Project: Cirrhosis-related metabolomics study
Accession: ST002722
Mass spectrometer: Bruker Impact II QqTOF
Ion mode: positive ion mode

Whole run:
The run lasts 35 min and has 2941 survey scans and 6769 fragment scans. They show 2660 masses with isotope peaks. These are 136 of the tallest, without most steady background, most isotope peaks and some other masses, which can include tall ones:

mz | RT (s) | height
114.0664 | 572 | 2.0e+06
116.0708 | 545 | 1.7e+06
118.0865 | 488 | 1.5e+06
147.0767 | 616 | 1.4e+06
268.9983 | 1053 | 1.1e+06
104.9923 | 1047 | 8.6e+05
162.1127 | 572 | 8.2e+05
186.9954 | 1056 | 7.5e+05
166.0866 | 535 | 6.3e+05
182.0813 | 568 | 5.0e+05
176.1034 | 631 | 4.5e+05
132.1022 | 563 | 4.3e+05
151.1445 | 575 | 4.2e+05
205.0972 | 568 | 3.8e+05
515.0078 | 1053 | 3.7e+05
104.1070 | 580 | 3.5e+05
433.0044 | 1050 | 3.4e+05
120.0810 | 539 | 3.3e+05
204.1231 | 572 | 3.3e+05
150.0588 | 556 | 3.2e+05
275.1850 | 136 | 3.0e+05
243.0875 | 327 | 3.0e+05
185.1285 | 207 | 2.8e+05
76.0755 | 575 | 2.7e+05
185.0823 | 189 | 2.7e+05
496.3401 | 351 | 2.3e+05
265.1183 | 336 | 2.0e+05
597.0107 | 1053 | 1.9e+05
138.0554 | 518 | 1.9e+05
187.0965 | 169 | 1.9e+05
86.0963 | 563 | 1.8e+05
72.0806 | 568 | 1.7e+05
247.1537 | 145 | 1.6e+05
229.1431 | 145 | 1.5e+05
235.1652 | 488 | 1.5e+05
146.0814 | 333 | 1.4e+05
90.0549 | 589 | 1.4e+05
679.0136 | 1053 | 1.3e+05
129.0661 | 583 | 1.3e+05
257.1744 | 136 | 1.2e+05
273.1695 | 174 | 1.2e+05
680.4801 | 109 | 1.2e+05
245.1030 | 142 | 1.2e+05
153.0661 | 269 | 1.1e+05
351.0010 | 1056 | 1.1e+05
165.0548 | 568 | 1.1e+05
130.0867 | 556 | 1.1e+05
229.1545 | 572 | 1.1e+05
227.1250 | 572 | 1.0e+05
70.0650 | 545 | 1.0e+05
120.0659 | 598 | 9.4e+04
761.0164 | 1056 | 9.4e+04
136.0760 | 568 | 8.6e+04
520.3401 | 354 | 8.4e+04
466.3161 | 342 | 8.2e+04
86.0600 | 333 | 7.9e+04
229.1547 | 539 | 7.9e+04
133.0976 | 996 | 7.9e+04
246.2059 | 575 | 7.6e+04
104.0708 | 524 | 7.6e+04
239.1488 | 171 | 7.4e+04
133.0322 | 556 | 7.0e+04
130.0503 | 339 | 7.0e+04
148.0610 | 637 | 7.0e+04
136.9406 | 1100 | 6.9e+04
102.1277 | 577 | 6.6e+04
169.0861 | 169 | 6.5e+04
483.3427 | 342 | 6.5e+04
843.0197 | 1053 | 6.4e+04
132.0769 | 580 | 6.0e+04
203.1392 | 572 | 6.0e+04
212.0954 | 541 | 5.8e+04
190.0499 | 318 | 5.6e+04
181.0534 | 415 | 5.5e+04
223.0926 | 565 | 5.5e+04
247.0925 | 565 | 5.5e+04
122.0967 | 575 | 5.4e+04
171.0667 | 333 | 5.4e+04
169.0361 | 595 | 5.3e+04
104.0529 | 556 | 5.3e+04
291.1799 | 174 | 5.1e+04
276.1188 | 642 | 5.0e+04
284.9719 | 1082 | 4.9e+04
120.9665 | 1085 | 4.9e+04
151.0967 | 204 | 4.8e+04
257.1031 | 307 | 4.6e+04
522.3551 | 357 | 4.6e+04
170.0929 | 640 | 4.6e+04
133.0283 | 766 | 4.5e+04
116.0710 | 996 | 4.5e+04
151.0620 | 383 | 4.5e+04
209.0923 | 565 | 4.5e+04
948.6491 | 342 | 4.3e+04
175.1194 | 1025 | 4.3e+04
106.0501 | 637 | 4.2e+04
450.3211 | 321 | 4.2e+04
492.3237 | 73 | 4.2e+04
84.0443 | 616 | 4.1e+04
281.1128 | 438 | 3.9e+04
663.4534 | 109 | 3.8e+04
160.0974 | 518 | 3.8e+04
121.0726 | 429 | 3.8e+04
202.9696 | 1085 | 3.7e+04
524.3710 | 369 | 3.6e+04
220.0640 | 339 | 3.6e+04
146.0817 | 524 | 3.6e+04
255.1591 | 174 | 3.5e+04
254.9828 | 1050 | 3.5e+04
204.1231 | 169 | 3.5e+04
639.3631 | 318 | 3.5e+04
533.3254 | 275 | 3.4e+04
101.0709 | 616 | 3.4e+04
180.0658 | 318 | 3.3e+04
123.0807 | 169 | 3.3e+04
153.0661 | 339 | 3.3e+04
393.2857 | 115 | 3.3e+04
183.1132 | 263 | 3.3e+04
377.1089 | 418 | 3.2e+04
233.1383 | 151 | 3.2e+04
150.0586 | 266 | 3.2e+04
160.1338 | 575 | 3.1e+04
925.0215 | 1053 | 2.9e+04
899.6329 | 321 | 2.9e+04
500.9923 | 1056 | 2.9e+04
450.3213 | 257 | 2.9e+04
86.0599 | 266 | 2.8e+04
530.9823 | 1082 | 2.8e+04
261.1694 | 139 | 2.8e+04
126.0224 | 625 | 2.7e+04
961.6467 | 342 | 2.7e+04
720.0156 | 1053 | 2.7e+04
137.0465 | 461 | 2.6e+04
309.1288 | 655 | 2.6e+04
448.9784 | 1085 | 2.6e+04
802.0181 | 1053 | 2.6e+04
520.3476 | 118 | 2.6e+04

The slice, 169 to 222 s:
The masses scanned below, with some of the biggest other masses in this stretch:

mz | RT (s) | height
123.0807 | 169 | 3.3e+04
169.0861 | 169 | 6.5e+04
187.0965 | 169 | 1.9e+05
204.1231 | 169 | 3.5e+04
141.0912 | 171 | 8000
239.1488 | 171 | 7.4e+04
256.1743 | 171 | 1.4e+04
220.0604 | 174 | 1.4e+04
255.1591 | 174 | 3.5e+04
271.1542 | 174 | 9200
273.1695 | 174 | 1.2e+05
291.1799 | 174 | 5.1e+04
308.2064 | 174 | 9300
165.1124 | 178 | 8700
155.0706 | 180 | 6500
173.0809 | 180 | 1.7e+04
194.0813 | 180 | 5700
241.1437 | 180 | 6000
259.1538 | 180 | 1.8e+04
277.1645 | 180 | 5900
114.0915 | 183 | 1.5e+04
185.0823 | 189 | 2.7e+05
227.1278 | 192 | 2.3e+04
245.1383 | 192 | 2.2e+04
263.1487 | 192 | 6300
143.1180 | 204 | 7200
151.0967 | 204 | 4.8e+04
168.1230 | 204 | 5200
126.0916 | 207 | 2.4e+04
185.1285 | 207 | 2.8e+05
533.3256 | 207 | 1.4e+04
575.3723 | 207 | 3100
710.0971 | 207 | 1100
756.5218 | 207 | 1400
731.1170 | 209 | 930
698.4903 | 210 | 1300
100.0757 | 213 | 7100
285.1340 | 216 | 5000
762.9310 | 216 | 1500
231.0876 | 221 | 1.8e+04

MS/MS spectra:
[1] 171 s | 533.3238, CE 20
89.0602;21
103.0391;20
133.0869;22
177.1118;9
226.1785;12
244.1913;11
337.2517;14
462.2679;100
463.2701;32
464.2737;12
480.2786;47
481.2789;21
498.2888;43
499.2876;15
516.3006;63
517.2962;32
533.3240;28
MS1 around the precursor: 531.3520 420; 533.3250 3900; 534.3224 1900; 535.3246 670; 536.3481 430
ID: [M+NH4]+ of C26H45NO7S; a weak lead is Taurocholic acid, CC(CCC(=O)NCCS(=O)(=O)O)C1CCC2C3C(O)CC4CC(O)CCC4(C)C3CC(O)C12C or something close to it. Likely class: Steroids and steroid derivatives.
Peak assignments:
m/z 103.0391 C4H7O3+
m/z 226.1785 C13H24NO2+
m/z 244.1913 C13H26NO3+
m/z 462.2679 C26H40NO4S+
m/z 480.2786 C26H42NO5S+ loss of 2 H2O + NH3
m/z 481.2789 C25H41N2O5S+
m/z 498.2888 C26H44NO6S+ loss of H2O + NH3
m/z 499.2876 C25H43N2O6S+
m/z 516.3006 C26H46NO7S+ loss of NH3
m/z 517.2962 C25H45N2O7S+ loss of CH4
m/z 533.3240 C26H49N2O7S+ precursor
Structure candidates for C26H45NO7S [M+NH4]+, most likely first:
Taurocholic acid, CC(CCC(=O)NCCS(=O)(=O)O)C1CCC2C3C(O)CC4CC(O)CCC4(C)C3CC(O)C12C (0.11)
CC(CCC(=O)NCCS(=O)(=O)O)C1CCC2C3C(O)CC4CC(O)CCC4(C)C3(O)CCC12C (0.03)
none of these (0.86)

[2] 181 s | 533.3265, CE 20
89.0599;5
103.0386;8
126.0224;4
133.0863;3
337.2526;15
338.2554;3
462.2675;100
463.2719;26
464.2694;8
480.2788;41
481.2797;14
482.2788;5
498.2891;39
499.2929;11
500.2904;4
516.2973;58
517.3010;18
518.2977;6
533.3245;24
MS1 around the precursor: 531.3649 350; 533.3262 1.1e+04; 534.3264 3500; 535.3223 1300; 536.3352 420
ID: [M+NH4]+ of C26H45NO7S. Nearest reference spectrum Taurocholic acid, OC1CCC2(C)C(C1)CC(O)C1C2CC(O)C2(C)C(C(C)CCC(O)=NCCS(=O)(=O)O)CCC12; the fit is partial, so an isomer is as likely.
Peak assignments:
m/z 462.2675 C26H40NO4S+
m/z 480.2788 C26H42NO5S+ loss of 2 H2O + NH3
m/z 498.2891 C26H44NO6S+ loss of H2O + NH3
m/z 533.3245 C26H49N2O7S+ precursor

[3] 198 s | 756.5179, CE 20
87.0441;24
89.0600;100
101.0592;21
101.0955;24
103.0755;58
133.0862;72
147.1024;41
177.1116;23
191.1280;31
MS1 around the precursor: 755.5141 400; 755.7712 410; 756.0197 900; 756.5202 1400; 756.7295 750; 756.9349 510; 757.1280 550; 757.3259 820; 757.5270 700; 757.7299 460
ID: Low-mass fragments fit 89.0600 C4H9O2+, 87.0441 C4H7O2+. Tentative formulas, best first: C41H75NO9P+ 0.45. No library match. The spectrum may be mixed.

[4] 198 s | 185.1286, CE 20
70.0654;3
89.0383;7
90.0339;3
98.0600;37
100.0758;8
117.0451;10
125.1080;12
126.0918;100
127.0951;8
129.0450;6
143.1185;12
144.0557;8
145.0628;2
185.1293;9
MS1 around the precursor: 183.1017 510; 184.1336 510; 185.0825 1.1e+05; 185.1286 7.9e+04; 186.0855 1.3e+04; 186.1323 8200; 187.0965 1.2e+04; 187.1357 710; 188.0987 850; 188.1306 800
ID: Likely N-[3-(2-oxopyrrolidin-1-yl)propyl]acetamide, CC(=O)NCCCN1CCCC1=O (C9H16N2O2, [M+H]+). Likely class: Pyrrolidines. The spectrum may be mixed.
Peak assignments:
m/z 89.0383 C7H5+
m/z 98.0600 C5H8NO+ loss of C4H9NO
m/z 100.0758 C5H10NO+ loss of C4H7NO
m/z 125.1080 C7H13N2+ loss of C2H4O2
m/z 126.0918 C7H12NO+ from *CCCN1CCCC1=O
m/z 143.1185 C7H15N2O+ loss of C2H2O
m/z 185.1293 C9H17N2O2+ precursor
Structure candidates for C9H16N2O2 [M+H]+, most likely first:
N-[3-(2-oxopyrrolidin-1-yl)propyl]acetamide, CC(=O)NCCCN1CCCC1=O (0.75)
none of these (0.25)

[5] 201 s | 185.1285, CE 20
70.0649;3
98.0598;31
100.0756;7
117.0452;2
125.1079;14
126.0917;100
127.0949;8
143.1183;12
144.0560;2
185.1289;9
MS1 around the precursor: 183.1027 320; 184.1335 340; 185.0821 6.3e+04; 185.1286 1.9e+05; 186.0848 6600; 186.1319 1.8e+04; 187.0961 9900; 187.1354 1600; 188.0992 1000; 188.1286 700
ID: Likely N-[3-(2-oxopyrrolidin-1-yl)propyl]acetamide, CC(=O)NCCCN1CCCC1=O (C9H16N2O2, [M+H]+). Likely class: Pyrrolidines.
Peak assignments:
m/z 98.0598 C5H8NO+ loss of C4H9NO
m/z 100.0756 C5H10NO+ loss of C4H7NO
m/z 125.1079 C7H13N2+ loss of C2H4O2
m/z 126.0917 C7H12NO+ from *CCCN1CCCC1=O
m/z 143.1183 C7H15N2O+ loss of C2H2O
m/z 185.1289 C9H17N2O2+ precursor
Structure candidates for C9H16N2O2 [M+H]+, most likely first:
N-[3-(2-oxopyrrolidin-1-yl)propyl]acetamide, CC(=O)NCCCN1CCCC1=O (0.77)
none of these (0.23)

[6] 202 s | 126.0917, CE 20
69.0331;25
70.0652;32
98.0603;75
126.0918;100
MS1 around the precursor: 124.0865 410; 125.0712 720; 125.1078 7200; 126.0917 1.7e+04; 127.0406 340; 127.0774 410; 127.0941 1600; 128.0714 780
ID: Appears at about the same time as scan 5, whose fragments include this mass, so it may be a piece formed before the scan. From this scan alone: Ion formula C7H12NO+; adduct and structure open. May be an in-source fragment.
Peak assignments:
m/z 69.0331 C4H5O+ loss of C3H7N
m/z 70.0652 C4H8N+ loss of C3H4O
m/z 98.0603 C5H8NO+ loss of C2H4
m/z 126.0918 C7H12NO+ precursor

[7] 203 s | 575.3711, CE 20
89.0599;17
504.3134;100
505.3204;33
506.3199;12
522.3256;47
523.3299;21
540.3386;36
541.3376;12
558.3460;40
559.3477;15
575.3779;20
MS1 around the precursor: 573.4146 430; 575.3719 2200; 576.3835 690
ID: Neutral losses: NH3 to 558.3460, H2O + NH3 to 540.3386. Low-mass fragments fit 89.0599 C4H9O2+. Tentative formulas, best first: C32H51N2O7+ 0.20; C29H55N2O7S+ 0.08. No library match.

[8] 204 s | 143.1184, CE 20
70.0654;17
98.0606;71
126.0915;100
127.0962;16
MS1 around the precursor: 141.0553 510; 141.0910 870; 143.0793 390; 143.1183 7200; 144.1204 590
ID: Elutes with scan 5, whose fragments include this mass, so it may be a piece broken off in the ion source. From this scan alone: Likely 1-(3-aminopropyl)pyrrolidin-2-one, NCCCN1CCCC1=O (C7H14N2O, [M+H]+). Likely class: Pyrrolidines.
Peak assignments:
m/z 70.0654 C4H8N+ pyrrolinium (proline/pyrrolidine immonium)
m/z 98.0606 C5H8NO+ loss of C2H7N
m/z 126.0915 C7H12NO+ loss of NH3
Structure candidates for C7H14N2O [M+H]+, most likely first:
1-(3-aminopropyl)pyrrolidin-2-one, NCCCN1CCCC1=O (0.76)
none of these (0.24)

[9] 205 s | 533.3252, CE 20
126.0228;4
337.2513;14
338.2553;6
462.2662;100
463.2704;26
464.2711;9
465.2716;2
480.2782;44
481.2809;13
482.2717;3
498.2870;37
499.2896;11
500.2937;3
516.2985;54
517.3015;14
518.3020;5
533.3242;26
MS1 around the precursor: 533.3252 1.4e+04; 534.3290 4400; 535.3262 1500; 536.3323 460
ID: C26H45NO7S, [M+NH4]+: Taurocholic acid or an isomer (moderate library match). CC(CCC(O)=NCCS(=O)(=O)O)C1CCC2C3C(O)CC4CC(O)CCC4(C)C3CC(O)C12C.
Peak assignments:
m/z 462.2662 C26H40NO4S+
m/z 480.2782 C26H42NO5S+ loss of 2 H2O + NH3
m/z 516.2985 C26H46NO7S+ loss of NH3
m/z 533.3242 C26H49N2O7S+ precursor

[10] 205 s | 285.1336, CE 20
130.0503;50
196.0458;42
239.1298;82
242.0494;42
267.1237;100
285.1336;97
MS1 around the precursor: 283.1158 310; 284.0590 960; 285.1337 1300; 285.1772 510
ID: Ion formula probably C12H22NaO6+. Another ion of the same compound would help confirm this.

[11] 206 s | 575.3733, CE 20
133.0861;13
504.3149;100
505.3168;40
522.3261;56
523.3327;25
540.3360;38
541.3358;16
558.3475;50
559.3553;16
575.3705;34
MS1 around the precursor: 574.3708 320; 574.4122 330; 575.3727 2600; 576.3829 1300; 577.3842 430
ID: Neutral losses: NH3 to 558.3475, H2O + NH3 to 540.3360. Tentative formulas, best first: C29H55N2O7S+ 0.15. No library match.

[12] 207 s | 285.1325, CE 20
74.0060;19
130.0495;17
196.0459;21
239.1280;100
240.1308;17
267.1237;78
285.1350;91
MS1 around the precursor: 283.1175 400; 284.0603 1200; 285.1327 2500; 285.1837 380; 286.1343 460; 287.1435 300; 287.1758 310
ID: Ion formula probably C12H22NaO6+. Another ion of the same compound would help confirm this.
Peak assignments:
m/z 239.1280 C11H20NaO4+ loss of CH2O2
m/z 267.1237 C12H20NaO5+ loss of H2O

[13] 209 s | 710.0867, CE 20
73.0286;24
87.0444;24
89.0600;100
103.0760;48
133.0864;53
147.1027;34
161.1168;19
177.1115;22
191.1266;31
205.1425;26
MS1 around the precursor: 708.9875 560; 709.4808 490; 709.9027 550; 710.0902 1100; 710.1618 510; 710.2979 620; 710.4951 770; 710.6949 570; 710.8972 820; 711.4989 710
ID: Low-mass fragments fit 89.0600 C4H9O2+, 87.0444 C4H7O2+, 73.0286 C3H5O2+. No confident formula. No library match. The spectrum may be mixed.

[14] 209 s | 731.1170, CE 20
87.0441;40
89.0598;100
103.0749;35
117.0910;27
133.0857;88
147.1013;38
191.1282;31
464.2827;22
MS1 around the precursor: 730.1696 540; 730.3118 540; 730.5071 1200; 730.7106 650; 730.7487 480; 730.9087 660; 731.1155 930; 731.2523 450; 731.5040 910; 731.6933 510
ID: Low-mass fragments fit 89.0598 C4H9O2+, 87.0441 C4H7O2+. Tentative formulas, best first: C25H31O25+ 0.26. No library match. The spectrum may be mixed.

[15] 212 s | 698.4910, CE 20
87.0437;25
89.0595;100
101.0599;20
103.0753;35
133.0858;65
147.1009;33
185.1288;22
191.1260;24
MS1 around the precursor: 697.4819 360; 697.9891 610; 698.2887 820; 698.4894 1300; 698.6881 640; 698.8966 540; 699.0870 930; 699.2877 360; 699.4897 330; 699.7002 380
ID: Low-mass fragments fit 89.0595 C4H9O2+, 87.0437 C4H7O2+. No confident formula. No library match. The spectrum may be mixed.

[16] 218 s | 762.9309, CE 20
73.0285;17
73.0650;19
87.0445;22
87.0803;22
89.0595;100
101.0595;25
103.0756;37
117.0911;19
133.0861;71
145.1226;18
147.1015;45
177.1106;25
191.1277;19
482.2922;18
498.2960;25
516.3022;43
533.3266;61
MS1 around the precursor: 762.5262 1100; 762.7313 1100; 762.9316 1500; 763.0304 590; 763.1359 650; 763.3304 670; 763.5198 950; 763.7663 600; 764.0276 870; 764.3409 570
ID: Low-mass fragments fit 89.0595 C4H9O2+, 87.0445 C4H7O2+, 73.0285 C3H5O2+. No confident formula. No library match. The spectrum may be mixed.

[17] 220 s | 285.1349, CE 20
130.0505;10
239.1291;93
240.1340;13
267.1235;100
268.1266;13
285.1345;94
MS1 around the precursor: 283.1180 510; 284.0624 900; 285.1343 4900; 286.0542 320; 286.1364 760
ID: Neutral losses: H2O to 267.1235, CH2O2 to 239.1291. No confident formula. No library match.

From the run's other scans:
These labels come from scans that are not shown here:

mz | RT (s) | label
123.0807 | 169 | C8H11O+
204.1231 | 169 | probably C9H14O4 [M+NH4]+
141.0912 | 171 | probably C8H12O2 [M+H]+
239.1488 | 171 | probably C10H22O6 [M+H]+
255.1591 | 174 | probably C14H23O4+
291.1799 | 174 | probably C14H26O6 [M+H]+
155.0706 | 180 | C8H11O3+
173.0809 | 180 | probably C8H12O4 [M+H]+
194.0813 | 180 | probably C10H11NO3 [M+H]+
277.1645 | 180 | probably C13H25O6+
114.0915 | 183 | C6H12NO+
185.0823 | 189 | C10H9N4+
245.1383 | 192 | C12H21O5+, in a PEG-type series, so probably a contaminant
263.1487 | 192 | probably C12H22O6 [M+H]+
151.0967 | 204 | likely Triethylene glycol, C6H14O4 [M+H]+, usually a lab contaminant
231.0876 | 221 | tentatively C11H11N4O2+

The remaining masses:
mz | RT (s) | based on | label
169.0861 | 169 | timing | probably [M+H-H2O]+ of the molecule that gives 204.1231 (C9H14O4)
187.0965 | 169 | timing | probably [M+H]+ of the molecule that gives 204.1231 (C9H14O4)
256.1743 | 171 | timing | probably [M+NH4]+ of the molecule that gives 239.1488 (C10H22O6)
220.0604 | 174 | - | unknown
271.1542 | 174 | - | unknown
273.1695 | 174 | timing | probably [M+H-H2O]+ of the molecule that gives 291.1799 (C14H26O6)
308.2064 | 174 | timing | probably [M+NH4]+ of the molecule that gives 291.1799 (C14H26O6)
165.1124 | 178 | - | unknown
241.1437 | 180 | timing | probably [M+H-2H2O]+ of the molecule that gives 277.1645 (C13H24O6)
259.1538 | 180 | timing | probably [M+H-H2O]+ of the molecule that gives 277.1645 (C13H24O6)
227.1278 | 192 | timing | probably [M+H-2H2O]+ of the molecule that gives 263.1487 (C12H22O6)
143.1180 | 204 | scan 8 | likely 1-(3-aminopropyl)pyrrolidin-2-one, C7H14N2O [M+H]+
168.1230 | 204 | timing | probably [M+NH4]+ of the molecule that gives 151.0967 (likely Triethylene glycol), usually a lab contaminant
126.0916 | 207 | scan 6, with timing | probably [M+H-NH3]+ of the molecule that gives 143.1180 (likely 1-(3-aminopropyl)pyrrolidin-2-one)
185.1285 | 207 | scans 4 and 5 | likely N-[3-(2-oxopyrrolidin-1-yl)propyl]acetamide, C9H16N2O2 [M+H]+ (the spectrum may be mixed)
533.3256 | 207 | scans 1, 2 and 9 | tentatively Taurocholic acid or an isomer, C26H45NO7S [M+NH4]+
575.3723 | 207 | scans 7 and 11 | unknown
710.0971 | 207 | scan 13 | unknown
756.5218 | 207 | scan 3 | unknown
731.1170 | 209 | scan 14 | unknown
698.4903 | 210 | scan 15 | unknown
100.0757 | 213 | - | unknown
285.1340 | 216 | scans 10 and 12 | tentatively C12H22NaO6+
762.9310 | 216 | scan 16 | unknown

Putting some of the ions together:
- At 169 s, 3 masses probably come from one molecule, C9H14O4: 204.1231 [M+NH4]+, 187.0965 [M+H]+ and 169.0861 [M+H-H2O]+.
- At 171 s, 2 masses probably come from one molecule, C10H22O6: 239.1488 [M+H]+ and 256.1743 [M+NH4]+.
- At 174 s, 3 masses probably come from one molecule, C14H26O6: 291.1799 [M+H]+, 308.2064 [M+NH4]+ and 273.1695 [M+H-H2O]+.
- At 180 s, 3 masses probably come from one molecule, C13H24O6: 277.1645 [M+H]+, 259.1538 [M+H-H2O]+ and 241.1437 [M+H-2H2O]+.
- At 192 s, 2 masses probably come from one molecule, C12H22O6: 263.1487 [M+H]+ and 227.1278 [M+H-2H2O]+.
- At 204 s, 2 masses probably come from one molecule, likely 1-(3-aminopropyl)pyrrolidin-2-one (C7H14N2O): 143.1180 [M+H]+ and 126.0916 [M+H-NH3]+.
- At 204 s, 2 masses probably come from one molecule, likely Triethylene glycol (C6H14O4), usually a lab contaminant: 151.0967 [M+H]+ and 168.1230 [M+NH4]+.